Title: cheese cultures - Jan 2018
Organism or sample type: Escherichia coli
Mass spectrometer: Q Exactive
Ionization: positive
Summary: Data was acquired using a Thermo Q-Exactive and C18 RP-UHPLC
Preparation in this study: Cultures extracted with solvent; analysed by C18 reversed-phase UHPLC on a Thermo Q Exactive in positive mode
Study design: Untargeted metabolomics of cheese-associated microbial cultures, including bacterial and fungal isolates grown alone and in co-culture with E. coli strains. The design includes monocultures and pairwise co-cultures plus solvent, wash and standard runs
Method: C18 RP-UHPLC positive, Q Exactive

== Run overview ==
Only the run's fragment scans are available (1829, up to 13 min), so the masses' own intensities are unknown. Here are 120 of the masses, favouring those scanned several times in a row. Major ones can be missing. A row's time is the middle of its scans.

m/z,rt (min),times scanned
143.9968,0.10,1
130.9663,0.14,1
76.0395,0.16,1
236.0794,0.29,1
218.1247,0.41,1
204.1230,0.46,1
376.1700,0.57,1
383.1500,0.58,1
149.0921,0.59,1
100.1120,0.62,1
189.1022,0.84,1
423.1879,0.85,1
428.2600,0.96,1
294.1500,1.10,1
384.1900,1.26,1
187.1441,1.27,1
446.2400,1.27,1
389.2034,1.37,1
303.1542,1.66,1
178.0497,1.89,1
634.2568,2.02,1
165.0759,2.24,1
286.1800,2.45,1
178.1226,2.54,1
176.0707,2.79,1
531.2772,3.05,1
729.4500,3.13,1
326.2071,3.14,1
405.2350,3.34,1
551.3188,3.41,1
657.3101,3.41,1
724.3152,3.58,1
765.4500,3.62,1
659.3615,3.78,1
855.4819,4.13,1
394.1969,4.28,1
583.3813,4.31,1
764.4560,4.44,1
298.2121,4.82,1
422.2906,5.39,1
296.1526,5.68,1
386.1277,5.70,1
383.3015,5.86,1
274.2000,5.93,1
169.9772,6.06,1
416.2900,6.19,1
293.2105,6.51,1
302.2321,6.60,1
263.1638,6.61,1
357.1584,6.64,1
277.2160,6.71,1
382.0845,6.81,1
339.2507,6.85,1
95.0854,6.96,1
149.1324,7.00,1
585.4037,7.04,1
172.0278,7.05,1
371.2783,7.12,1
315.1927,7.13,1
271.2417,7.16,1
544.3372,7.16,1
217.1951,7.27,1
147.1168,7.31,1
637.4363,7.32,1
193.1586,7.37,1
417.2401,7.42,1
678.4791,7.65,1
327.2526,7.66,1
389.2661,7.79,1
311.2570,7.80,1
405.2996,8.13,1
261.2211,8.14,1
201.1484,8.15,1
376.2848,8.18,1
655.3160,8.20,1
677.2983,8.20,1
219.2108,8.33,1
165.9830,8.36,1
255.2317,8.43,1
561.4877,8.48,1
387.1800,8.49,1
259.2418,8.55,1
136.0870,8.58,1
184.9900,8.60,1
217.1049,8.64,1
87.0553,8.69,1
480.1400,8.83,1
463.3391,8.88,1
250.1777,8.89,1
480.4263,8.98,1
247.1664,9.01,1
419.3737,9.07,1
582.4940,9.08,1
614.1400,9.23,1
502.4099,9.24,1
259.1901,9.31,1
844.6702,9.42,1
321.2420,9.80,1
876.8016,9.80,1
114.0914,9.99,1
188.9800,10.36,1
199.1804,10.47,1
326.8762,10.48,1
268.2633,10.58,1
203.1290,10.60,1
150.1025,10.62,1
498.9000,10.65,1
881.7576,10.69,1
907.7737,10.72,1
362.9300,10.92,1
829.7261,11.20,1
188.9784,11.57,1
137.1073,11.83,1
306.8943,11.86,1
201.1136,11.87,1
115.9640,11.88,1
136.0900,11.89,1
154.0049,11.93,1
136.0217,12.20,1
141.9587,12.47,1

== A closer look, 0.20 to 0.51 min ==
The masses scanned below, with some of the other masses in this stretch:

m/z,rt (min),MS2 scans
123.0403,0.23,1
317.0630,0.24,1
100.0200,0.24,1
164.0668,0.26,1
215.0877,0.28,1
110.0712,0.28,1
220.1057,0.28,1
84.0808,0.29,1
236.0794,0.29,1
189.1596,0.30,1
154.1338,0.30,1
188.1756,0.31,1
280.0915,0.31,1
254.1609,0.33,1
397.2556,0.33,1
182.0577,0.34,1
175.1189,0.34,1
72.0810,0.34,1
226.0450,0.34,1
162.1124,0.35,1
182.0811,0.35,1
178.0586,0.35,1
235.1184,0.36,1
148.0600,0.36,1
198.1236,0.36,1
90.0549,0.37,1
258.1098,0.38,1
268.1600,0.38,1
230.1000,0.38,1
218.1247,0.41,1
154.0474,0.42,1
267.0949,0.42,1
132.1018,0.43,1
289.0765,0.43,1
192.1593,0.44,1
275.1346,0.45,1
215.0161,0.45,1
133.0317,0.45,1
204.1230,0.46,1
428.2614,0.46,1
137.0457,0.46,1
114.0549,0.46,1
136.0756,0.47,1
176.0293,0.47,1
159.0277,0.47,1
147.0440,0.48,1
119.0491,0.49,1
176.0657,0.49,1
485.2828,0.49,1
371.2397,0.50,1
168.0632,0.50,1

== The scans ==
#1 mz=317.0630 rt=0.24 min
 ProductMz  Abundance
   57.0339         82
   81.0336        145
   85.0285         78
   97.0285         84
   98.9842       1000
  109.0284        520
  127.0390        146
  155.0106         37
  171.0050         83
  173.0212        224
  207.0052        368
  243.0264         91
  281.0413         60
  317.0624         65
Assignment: The ion is C9H18O10P+. Confidence 1.00.
Annotated peaks: 317.0624 = C9H18O10P+ (precursor); 281.0413 = C9H14O8P+ loss of 2 H2O; 243.0264 = C6H12O8P+ loss of C3H6O2; 207.0052 = C6H8O6P+; 173.0212 = C3H10O6P+; 171.0050 = C3H8O6P+; 127.0390 = C6H7O3+; 109.0284 = C6H5O2+; 98.9842 = H4O4P+; 97.0285 = C5H5O2+; 85.0285 = C4H5O2+; 81.0336 = C5H5O+; 57.0339 = C3H5O+

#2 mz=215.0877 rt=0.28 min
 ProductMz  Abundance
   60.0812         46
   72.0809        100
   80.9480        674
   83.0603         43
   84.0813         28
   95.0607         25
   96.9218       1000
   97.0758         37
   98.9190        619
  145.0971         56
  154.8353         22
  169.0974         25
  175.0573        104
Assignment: Small ions: 145.0971 C6H13N2O2+.

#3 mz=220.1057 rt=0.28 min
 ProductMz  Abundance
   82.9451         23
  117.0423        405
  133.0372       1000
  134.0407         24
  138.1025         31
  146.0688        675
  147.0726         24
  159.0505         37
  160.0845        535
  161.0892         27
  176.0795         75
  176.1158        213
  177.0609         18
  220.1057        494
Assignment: Ion C9H15N3NaO2+, likely [M+Na]+ of C9H15N3O2; structure open. Confidence 0.99.
Annotated peaks: 220.1057 = C9H15N3NaO2+ (precursor); 176.1158 = C8H15N3Na+ loss of CO2; 176.0795 = C7H11N3NaO+ loss of C2H4O; 160.0845 = C7H11N3Na+ loss of C2H4O2; 146.0688 = C6H9N3Na+ loss of C3H6O2; 133.0372 = C5H6N2NaO+ loss of C4H9NO; 117.0423 = C5H6N2Na+
Candidates for C9H15N3O2 [M+Na]+, with the chance of each: 0.35 Hercynine, C[N+](C)(C)C(Cc1cnc[nH]1)C(=O)[O-]; 0.10 2-[ethyl(methyl)amino]-3-(1H-imidazol-5-yl)propanoic acid, CCN(C)C(Cc1cnc[nH]1)C(=O)O; 0.55 not listed

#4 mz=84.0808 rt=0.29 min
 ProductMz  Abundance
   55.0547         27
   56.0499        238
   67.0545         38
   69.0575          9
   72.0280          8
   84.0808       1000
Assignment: The ion is C5H10N+. Possibly formed in the source. Confidence 1.00.
Annotated peaks: 84.0808 = C5H10N+ (precursor); 67.0545 = C5H7+ loss of NH3; 56.0499 = C3H6N+ loss of C2H4; 55.0547 = C4H7+ loss of CH3N

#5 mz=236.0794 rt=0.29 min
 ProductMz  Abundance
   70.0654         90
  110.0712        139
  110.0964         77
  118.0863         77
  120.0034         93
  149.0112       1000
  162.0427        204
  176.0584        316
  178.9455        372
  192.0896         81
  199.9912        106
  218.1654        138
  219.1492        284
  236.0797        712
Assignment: Appears at about the same time as scan 3, and the two masses fit one molecule, C9H15N3O2, as [M+Na]+ there and [M+K]+ here. [M+K]+ of C9H15N3O2; best candidate, uncertain: Hercynine, C[N+](C)(C)C(Cc1cnc[nH]1)C(=O)[O-]. Confidence 0.61. Class: Carboxylic acids and derivatives. This ion alone may not settle the call.
Annotated peaks: 236.0797 = C9H15KN3O2+ (precursor); 192.0896 = C8H15KN3+ loss of CO2; 176.0584 = C7H11KN3+ loss of C2H4O2; 162.0427 = C6H9KN3+ loss of C3H6O2; 149.0112 = C5H6KN2O+ loss of C4H9NO; 118.0863 = C5H12NO2+; 110.0964 = C7H12N+; 110.0712 = C5H8N3+; 70.0654 = C4H8N+

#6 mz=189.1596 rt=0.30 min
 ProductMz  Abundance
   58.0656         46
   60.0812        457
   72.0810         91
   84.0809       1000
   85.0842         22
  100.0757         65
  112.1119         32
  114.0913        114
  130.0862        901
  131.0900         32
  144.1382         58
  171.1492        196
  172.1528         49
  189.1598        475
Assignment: [M+H]+ of Nepsilon,nepsilon,nepsilon-trimethyllysine (C9H20N2O2); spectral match. C[N+](C)(C)CCCCC(N)C(=O)[O-].
Annotated peaks: 189.1598 = C9H21N2O2+ (precursor); 144.1382 = C8H18NO+ loss of CH3NO; 130.0862 = C6H12NO2+ loss of C3H9N; 84.0809 = C5H10N+; 60.0812 = C3H10N+ protonated trimethylamine

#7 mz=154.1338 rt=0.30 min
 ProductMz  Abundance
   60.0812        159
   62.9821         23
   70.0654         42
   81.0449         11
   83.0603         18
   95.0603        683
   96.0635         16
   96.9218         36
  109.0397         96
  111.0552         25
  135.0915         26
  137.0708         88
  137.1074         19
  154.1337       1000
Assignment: The ion is C8H16N3+. Possibly formed in the source. Confidence 1.00.
Annotated peaks: 154.1337 = C8H16N3+ (precursor); 95.0603 = C5H7N2+ loss of C3H9N; 70.0654 = C4H8N+ loss of C4H8N2; 60.0812 = C3H10N+ loss of C5H6N2

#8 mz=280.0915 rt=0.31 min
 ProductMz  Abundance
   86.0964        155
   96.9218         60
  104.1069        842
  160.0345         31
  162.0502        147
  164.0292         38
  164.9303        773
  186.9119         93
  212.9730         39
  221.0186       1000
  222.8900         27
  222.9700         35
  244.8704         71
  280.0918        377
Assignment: [M+Na]+ of C8H20NO6P; best candidate, uncertain: Glycero-3-phosphocholine, C[N+](C)(C)CCOP(=O)([O-])OCC(O)CO. A better scan would help confirm this. Confidence 0.63.
Annotated peaks: 280.0918 = C8H20NNaO6P+ (precursor); 221.0186 = C5H11NaO6P+ loss of C3H9N; 104.1069 = C5H14NO+; 86.0964 = C5H12N+
Candidates for C8H20NO6P [M+Na]+, with the chance of each: 0.63 Glycero-3-phosphocholine, C[N+](C)(C)CCOP(=O)([O-])OCC(O)CO; 0.05 beta-glycerylphosphocholine, C[N+](C)(C)CCOP(=O)([O-])OC(CO)CO; 0.32 not listed

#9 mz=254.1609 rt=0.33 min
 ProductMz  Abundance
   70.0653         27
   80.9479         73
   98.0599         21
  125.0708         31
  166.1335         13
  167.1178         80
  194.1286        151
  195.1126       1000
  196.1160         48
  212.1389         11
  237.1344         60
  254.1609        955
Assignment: The ion is C11H20N5O2+. Confidence 1.00. Class: Carboxylic acids and derivatives.
Annotated peaks: 254.1609 = C11H20N5O2+ (precursor); 237.1344 = C11H17N4O2+ loss of NH3; 195.1126 = C10H15N2O2+ loss of CH5N3; 194.1286 = C10H16N3O+ loss of CH4N2O; 167.1178 = C9H15N2O+ loss of C2H5N3O

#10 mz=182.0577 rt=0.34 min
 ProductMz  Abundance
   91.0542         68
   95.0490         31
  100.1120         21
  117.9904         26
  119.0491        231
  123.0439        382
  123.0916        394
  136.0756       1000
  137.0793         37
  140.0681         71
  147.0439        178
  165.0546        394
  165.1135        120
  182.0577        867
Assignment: Small ions: 123.0439 C7H7O2+, 91.0542 C7H7+.

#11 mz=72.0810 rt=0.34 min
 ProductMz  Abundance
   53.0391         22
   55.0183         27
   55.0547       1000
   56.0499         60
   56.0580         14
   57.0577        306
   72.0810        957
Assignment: Tentative composition C4H10N+. Confidence 0.87.
Annotated peaks: 72.0810 = C4H10N+ (precursor); 56.0499 = C3H6N+ loss of CH4; 55.0547 = C4H7+ loss of NH3

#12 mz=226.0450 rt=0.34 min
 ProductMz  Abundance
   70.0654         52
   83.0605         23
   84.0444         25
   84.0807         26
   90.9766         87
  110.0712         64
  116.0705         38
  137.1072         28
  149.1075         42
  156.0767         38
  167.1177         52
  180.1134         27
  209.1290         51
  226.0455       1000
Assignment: Small ions: 84.0444 C4H6NO+, 83.0605 C4H7N2+.

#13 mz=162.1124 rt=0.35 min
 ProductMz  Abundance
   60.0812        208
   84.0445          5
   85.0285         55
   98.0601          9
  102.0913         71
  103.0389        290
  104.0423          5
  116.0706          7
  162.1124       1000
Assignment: The ion is C7H16NO3+. Confidence 1.00.
Annotated peaks: 162.1124 = C7H16NO3+ (precursor); 103.0389 = C4H7O3+ loss of C3H9N; 102.0913 = C5H12NO+ loss of C2H4O2; 85.0285 = C4H5O2+; 60.0812 = C3H10N+

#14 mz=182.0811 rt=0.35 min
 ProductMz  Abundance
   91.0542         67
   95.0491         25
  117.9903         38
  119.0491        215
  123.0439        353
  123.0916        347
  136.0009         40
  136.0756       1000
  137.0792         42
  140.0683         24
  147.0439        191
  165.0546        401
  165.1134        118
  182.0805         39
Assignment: [M+H]+ of Tyrosine (C9H11NO3); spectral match. NC(Cc1ccc(O)cc1)C(=O)O.
Annotated peaks: 182.0805 = C9H12NO3+ (precursor); 165.0546 = C9H9O3+ loss of NH3; 147.0439 = C9H7O2+ loss of H2O + NH3; 136.0756 = C8H10NO+ loss of CH2O2; 123.0439 = C7H7O2+ loss of C2H5NO; 119.0491 = C8H7O+ loss of CH5NO2; 95.0491 = C6H7O+ loss of C3H5NO2; 91.0542 = C7H7+ loss of C2H5NO3

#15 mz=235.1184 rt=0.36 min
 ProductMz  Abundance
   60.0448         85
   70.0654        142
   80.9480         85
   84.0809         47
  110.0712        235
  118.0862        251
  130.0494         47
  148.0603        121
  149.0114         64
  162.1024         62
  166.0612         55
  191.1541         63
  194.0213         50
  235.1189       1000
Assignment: [M+H]+ of C11H14N4O2; best candidate, uncertain: Cyclo(his-pro), O=C1C(Cc2cnc[nH]2)N=C(O)C2CCCN12. Confidence 0.58.
Annotated peaks: 235.1189 = C11H15N4O2+ (precursor); 166.0612 = C7H8N3O2+ loss of C4H7N; 162.1024 = C9H12N3+ loss of C2H3NO2; 118.0862 = C5H12NO2+; 110.0712 = C5H8N3+; 84.0809 = C5H10N+; 70.0654 = C4H8N+; 60.0448 = C2H6NO+
Candidates, with the chance of each: 0.58 Cyclo(his-pro), O=C1C(Cc2cnc[nH]2)N=C(O)C2CCCN12 as [M+H]+; 0.09 Histidylproline, NC(Cc1c[nH]cn1)C(=O)N1CCCC1C(=O)O as [M+H-H2O]+; 0.33 not listed

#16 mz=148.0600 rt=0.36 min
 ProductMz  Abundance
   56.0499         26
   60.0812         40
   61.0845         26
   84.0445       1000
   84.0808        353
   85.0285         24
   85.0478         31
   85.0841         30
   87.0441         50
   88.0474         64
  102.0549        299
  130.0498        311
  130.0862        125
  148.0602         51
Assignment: glutamic acid, NC(CCC(=O)O)C(=O)O; C5H9NO4, [M+H]+. No standard was run. Confidence 0.97.
Annotated peaks: 148.0602 = C5H10NO4+ (precursor); 130.0498 = C5H8NO3+ loss of H2O; 102.0549 = C4H8NO2+ loss of CH2O2; 87.0441 = C4H7O2+ loss of CH3NO2; 84.0445 = C4H6NO+ loss of CH2O2 + H2O
Candidates for C5H9NO4 [M+H]+, with the chance of each: 0.97 glutamic acid, NC(CCC(=O)O)C(=O)O; 0.03 not listed

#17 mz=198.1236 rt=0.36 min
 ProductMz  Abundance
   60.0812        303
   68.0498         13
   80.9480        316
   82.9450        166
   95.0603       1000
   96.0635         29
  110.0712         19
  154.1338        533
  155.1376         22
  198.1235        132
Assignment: Appears at about the same time as scan 5, and the two masses fit one molecule, C9H15N3O2, as [M+K]+ there and [M+H]+ here. The ion is then C9H16N3O2+.
Annotated peaks: 198.1235 = C9H16N3O2+ (precursor); 154.1338 = C8H16N3+ loss of CO2; 95.0603 = C5H7N2+; 60.0812 = C3H10N+
Candidates for C9H15N3O2 [M+H]+, with the chance of each: 0.60 Hercynine, C[N+](C)(C)C(Cc1cnc[nH]1)C(=O)[O-]; 0.40 not listed

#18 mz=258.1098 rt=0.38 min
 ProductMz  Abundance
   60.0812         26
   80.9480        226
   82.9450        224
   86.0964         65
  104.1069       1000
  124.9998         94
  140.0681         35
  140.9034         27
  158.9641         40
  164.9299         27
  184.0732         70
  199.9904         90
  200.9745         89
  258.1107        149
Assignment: Comes out with scan 8, and the two masses fit one molecule, C8H20NO6P, as [M+Na]+ there and [M+H]+ here. So this ion is probably C8H21NO6P+.
Annotated peaks: 258.1107 = C8H21NO6P+ (precursor); 184.0732 = C5H15NO4P+ loss of C3H6O2; 124.9998 = C2H6O4P+; 104.1069 = C5H14NO+; 86.0964 = C5H12N+

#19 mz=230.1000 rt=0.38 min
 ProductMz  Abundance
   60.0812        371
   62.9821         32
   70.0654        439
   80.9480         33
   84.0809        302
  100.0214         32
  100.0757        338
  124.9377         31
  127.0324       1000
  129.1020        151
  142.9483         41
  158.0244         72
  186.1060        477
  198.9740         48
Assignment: The ion is C8H17NNaO5+. This ion alone may not settle the call.

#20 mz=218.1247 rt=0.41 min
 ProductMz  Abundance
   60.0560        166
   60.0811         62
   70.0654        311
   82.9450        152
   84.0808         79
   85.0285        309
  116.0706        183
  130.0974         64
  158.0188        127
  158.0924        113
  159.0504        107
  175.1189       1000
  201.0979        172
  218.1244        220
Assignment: Ion C7H16N5O3+, likely [M+H]+ of C7H15N5O3; structure open. Confidence 0.94. Class: Carboxylic acids and derivatives.
Annotated peaks: 218.1244 = C7H16N5O3+ (precursor); 201.0979 = C7H13N4O3+ loss of NH3; 175.1189 = C6H15N4O2+ loss of HNCO; 159.0504 = C4H7N4O3+ loss of C3H9N; 158.0924 = C6H12N3O2+ loss of CH4N2O; 130.0974 = C5H12N3O+ loss of C2H4N2O2; 116.0706 = C5H10NO2+; 85.0285 = C4H5O2+; 84.0808 = C5H10N+; 70.0654 = C4H8N+; 60.0811 = C3H10N+
Candidates for C7H15N5O3 [M+H]+, with the chance of each: 0.49 NC(=O)NC(CCCN=C(N)N)C(=O)O; 0.51 not listed

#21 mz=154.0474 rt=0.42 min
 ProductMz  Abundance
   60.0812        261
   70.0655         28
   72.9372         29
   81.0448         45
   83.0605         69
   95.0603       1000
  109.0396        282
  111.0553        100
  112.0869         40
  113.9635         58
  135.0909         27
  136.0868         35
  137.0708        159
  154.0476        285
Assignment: Tentative composition C5H9NNaO3+. This ion alone may not settle the call.

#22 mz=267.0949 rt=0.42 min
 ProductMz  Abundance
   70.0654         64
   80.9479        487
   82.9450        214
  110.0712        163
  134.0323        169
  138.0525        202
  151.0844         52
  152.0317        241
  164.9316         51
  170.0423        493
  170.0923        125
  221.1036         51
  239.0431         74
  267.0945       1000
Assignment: Ion C10H16N2NaO5+, likely [M+Na]+ of C10H16N2O5; structure open. Confidence 0.99.
Annotated peaks: 267.0945 = C10H16N2NaO5+ (precursor); 170.0423 = C5H9NNaO4+ loss of C5H7NO; 152.0317 = C5H7NNaO3+; 151.0844 = C6H12N2NaO+; 138.0525 = C5H9NNaO2+; 70.0654 = C4H8N+
Candidates for C10H16N2O5 [M+Na]+, with the chance of each: 0.08 Prolylglutamic acid, O=C(O)CCC(NC(=O)C1CCCN1)C(=O)O; 0.04 Glu-Pro, NC(CCC(=O)O)C(=O)N1CCCC1C(=O)O; 0.88 not listed

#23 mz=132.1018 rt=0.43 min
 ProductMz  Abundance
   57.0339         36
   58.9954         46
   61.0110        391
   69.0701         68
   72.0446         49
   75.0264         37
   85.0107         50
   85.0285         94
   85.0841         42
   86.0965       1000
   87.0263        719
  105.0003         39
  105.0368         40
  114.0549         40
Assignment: Ion C6H14NO2+, likely [M+H]+ of C6H13NO2; structure open. Some main peaks are unassigned, so the spectrum may be mixed.

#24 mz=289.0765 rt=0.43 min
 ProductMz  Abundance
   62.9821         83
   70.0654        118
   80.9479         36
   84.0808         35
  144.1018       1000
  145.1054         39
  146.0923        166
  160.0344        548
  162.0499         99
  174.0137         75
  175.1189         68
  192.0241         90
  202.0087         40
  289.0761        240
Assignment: Comes out with scan 22, and the two masses fit one molecule, C10H16N2O5, as [M+Na]+ there and [M+2Na-H]+ here. Without that clue: Precursor loses C5H7NO3 to 160.0344. Small ions: 146.0923 C5H12N3O2+, 70.0654 C4H8N+.

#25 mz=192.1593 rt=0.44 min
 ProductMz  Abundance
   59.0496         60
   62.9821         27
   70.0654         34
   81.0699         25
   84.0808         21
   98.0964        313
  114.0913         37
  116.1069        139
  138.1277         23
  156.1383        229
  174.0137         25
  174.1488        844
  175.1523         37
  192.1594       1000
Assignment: Neutral formula C9H21NO3 ([M+H]+); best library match Triisopropanolamine, SMILES CC(O)CN(CC(C)O)CC(C)O.
Annotated peaks: 192.1594 = C9H22NO3+ (precursor); 174.1488 = C9H20NO2+ loss of H2O; 156.1383 = C9H18NO+ loss of 2 H2O; 138.1277 = C9H16N+ loss of 3 H2O; 116.1069 = C6H14NO+ loss of C3H8O2; 114.0913 = C6H12NO+; 98.0964 = C6H12N+; 81.0699 = C6H9+; 59.0496 = C3H7O+

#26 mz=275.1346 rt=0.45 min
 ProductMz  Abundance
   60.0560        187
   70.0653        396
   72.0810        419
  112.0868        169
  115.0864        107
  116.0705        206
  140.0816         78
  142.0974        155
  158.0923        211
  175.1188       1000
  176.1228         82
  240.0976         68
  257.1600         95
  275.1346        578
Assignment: Tentative: 5-carbamimidamido-2-(3-carboxypropanoylamino)pentanoic acid (C10H18N4O5, [M+H]+), N=C(N)NCCCC(NC(=O)CCC(=O)O)C(=O)O, or a close isomer.
Annotated peaks: 275.1346 = C10H19N4O5+ (precursor); 240.0976 = C10H14N3O4+ loss of H2O + NH3; 175.1188 = C6H15N4O2+; 158.0923 = C6H12N3O2+; 140.0816 = C6H10N3O+; 116.0705 = C5H10NO2+; 112.0868 = C5H10N3+; 70.0653 = C4H8N+

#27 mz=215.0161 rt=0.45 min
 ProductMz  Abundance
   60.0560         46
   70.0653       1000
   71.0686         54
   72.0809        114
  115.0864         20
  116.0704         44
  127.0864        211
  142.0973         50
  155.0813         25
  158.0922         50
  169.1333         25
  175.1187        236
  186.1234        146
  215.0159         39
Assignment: Not annotated.

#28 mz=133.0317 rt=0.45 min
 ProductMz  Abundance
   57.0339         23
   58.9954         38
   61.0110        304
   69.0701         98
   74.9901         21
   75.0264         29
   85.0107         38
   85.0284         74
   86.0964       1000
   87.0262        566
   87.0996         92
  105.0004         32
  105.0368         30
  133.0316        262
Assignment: Precursor loses CH2O2 to 87.0262. Small ions: 85.0284 C4H5O2+, 69.0701 C5H9+.

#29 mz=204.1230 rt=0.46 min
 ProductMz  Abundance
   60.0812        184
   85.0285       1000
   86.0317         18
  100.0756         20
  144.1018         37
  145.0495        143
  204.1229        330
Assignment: The ion is C9H18NO4+. Confidence 1.00. Class: Carboxylic acids and derivatives.
Annotated peaks: 204.1229 = C9H18NO4+ (precursor); 145.0495 = C6H9O4+ loss of C3H9N; 85.0285 = C4H5O2+; 60.0812 = C3H10N+

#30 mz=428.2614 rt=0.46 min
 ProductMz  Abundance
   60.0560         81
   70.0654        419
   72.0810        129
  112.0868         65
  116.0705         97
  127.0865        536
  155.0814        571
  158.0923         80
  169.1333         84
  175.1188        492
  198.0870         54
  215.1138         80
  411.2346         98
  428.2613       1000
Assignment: Ion C18H34N7O5+, likely [M+H]+ of C18H33N7O5; structure open. Confidence 0.99. Class: Polypeptides.
Annotated peaks: 428.2613 = C18H34N7O5+ (precursor); 411.2346 = C18H31N6O5+ loss of NH3; 215.1138 = C8H15N4O3+; 198.0870 = C8H12N3O3+; 175.1188 = C6H15N4O2+; 169.1333 = C9H17N2O+; 158.0923 = C6H12N3O2+; 155.0814 = C7H11N2O2+; 127.0865 = C6H11N2O+; 116.0705 = C5H10NO2+; 112.0868 = C5H10N3+; 72.0810 = C4H10N+; 70.0654 = C4H8N+

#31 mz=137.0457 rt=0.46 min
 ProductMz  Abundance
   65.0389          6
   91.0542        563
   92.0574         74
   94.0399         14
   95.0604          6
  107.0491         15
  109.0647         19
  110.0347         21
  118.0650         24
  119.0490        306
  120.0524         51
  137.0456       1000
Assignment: The ion is C5H5N4O+.

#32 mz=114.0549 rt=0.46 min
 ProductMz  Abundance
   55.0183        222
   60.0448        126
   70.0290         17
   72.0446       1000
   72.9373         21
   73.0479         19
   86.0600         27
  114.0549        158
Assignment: The ion is C5H8NO2+. Possibly formed in the source. Confidence 1.00.
Annotated peaks: 114.0549 = C5H8NO2+ (precursor); 72.0446 = C3H6NO+ loss of C2H2O; 60.0448 = C2H6NO+ loss of C3H2O; 55.0183 = C3H3O+ loss of C2H5NO

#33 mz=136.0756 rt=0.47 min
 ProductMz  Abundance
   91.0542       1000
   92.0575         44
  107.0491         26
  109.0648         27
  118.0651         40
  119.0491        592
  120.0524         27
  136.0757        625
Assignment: The ion is C8H10NO+. Confidence 1.00.
Annotated peaks: 136.0757 = C8H10NO+ (precursor); 119.0491 = C8H7O+ loss of NH3; 91.0542 = C7H7+ loss of CH3NO

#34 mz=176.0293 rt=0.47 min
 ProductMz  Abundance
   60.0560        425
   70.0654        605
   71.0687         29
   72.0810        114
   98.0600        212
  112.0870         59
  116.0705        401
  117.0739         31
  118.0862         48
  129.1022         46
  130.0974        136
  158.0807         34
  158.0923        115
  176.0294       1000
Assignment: No annotation.

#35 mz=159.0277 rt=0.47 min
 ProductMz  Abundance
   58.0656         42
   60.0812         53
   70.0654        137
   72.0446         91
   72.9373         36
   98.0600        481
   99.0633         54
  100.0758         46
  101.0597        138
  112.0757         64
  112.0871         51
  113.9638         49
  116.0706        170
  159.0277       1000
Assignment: The ion is C5H4N4NaO+. This ion alone may not settle the call.

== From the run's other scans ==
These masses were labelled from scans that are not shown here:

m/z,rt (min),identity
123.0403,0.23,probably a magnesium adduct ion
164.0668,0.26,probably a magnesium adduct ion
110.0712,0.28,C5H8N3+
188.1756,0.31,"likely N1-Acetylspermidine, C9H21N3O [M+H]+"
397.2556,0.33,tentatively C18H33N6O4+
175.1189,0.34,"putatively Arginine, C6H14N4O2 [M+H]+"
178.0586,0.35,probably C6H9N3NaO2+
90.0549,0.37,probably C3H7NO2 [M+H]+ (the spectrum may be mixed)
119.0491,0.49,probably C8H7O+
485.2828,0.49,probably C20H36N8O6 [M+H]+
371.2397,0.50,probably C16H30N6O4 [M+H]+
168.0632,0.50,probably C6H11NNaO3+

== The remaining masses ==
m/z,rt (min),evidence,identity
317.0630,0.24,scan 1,C9H18O10P+
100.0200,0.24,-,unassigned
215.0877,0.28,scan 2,unassigned
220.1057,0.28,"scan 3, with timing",probably [M+Na]+ of the molecule that gives 236.0794 (tentatively Hercynine)
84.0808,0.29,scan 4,C5H10N+
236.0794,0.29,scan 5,"tentatively Hercynine, C9H15N3O2 [M+K]+"
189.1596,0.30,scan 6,"putatively Nepsilon,nepsilon,nepsilon-trimethyllysine, C9H20N2O2 [M+H]+"
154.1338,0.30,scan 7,C8H16N3+
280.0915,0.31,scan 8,"tentatively Glycero-3-phosphocholine, C8H20NO6P [M+Na]+"
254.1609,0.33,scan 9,C11H20N5O2+
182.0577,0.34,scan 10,unassigned
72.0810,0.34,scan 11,tentatively C4H10N+
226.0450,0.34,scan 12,unassigned
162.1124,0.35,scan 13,C7H16NO3+
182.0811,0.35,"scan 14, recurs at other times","putatively Tyrosine, C9H11NO3 [M+H]+ (perhaps background, or a peak's tail)"
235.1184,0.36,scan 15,"tentatively Cyclo(his-pro), C11H14N4O2 [M+H]+"
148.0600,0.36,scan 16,"glutamic acid, C5H9NO4 [M+H]+"
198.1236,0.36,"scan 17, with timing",probably [M+H]+ of the molecule that gives 236.0794 (tentatively Hercynine)
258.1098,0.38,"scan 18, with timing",probably [M+H]+ of the molecule that gives 280.0915 (tentatively Glycero-3-phosphocholine)
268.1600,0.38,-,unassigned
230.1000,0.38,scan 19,probably C8H17NNaO5+
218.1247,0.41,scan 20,probably C7H15N5O3 [M+H]+
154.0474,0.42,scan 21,tentatively C5H9NNaO3+
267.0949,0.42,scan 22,probably C10H16N2O5 [M+Na]+
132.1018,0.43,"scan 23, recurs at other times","probably C6H13NO2 [M+H]+ (the spectrum may be mixed) (perhaps background, or a peak's tail)"
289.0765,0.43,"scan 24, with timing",probably [M+2Na-H]+ of the molecule that gives 267.0949 (C10H16N2O5)
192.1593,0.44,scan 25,"putatively Triisopropanolamine, C9H21NO3 [M+H]+, usually a lab contaminant"
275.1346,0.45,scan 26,"tentatively 5-carbamimidamido-2-(3-carboxypropanoylamino)pentanoic acid or an isomer, C10H18N4O5 [M+H]+"
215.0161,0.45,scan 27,unassigned
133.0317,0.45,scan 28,unassigned
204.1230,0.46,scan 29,C9H18NO4+
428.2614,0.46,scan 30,probably C18H33N7O5 [M+H]+
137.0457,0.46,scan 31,probably C5H5N4O+
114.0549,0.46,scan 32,C5H8NO2+
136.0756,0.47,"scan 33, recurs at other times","C8H10NO+ (perhaps background, or a peak's tail)"
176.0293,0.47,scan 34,unassigned
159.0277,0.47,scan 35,probably C5H4N4NaO+
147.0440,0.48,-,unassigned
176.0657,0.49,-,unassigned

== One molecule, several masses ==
- At 0.29 min, 3 masses probably come from one molecule, tentatively Hercynine (C9H15N3O2): 236.0794 [M+K]+, 198.1236 [M+H]+ and 220.1057 [M+Na]+.
- At 0.31 min, 2 masses probably come from one molecule, tentatively Glycero-3-phosphocholine (C8H20NO6P): 280.0915 [M+Na]+ and 258.1098 [M+H]+.
- At 0.42 min, 2 masses probably come from one molecule, C10H16N2O5: 267.0949 [M+Na]+ and 289.0765 [M+2Na-H]+.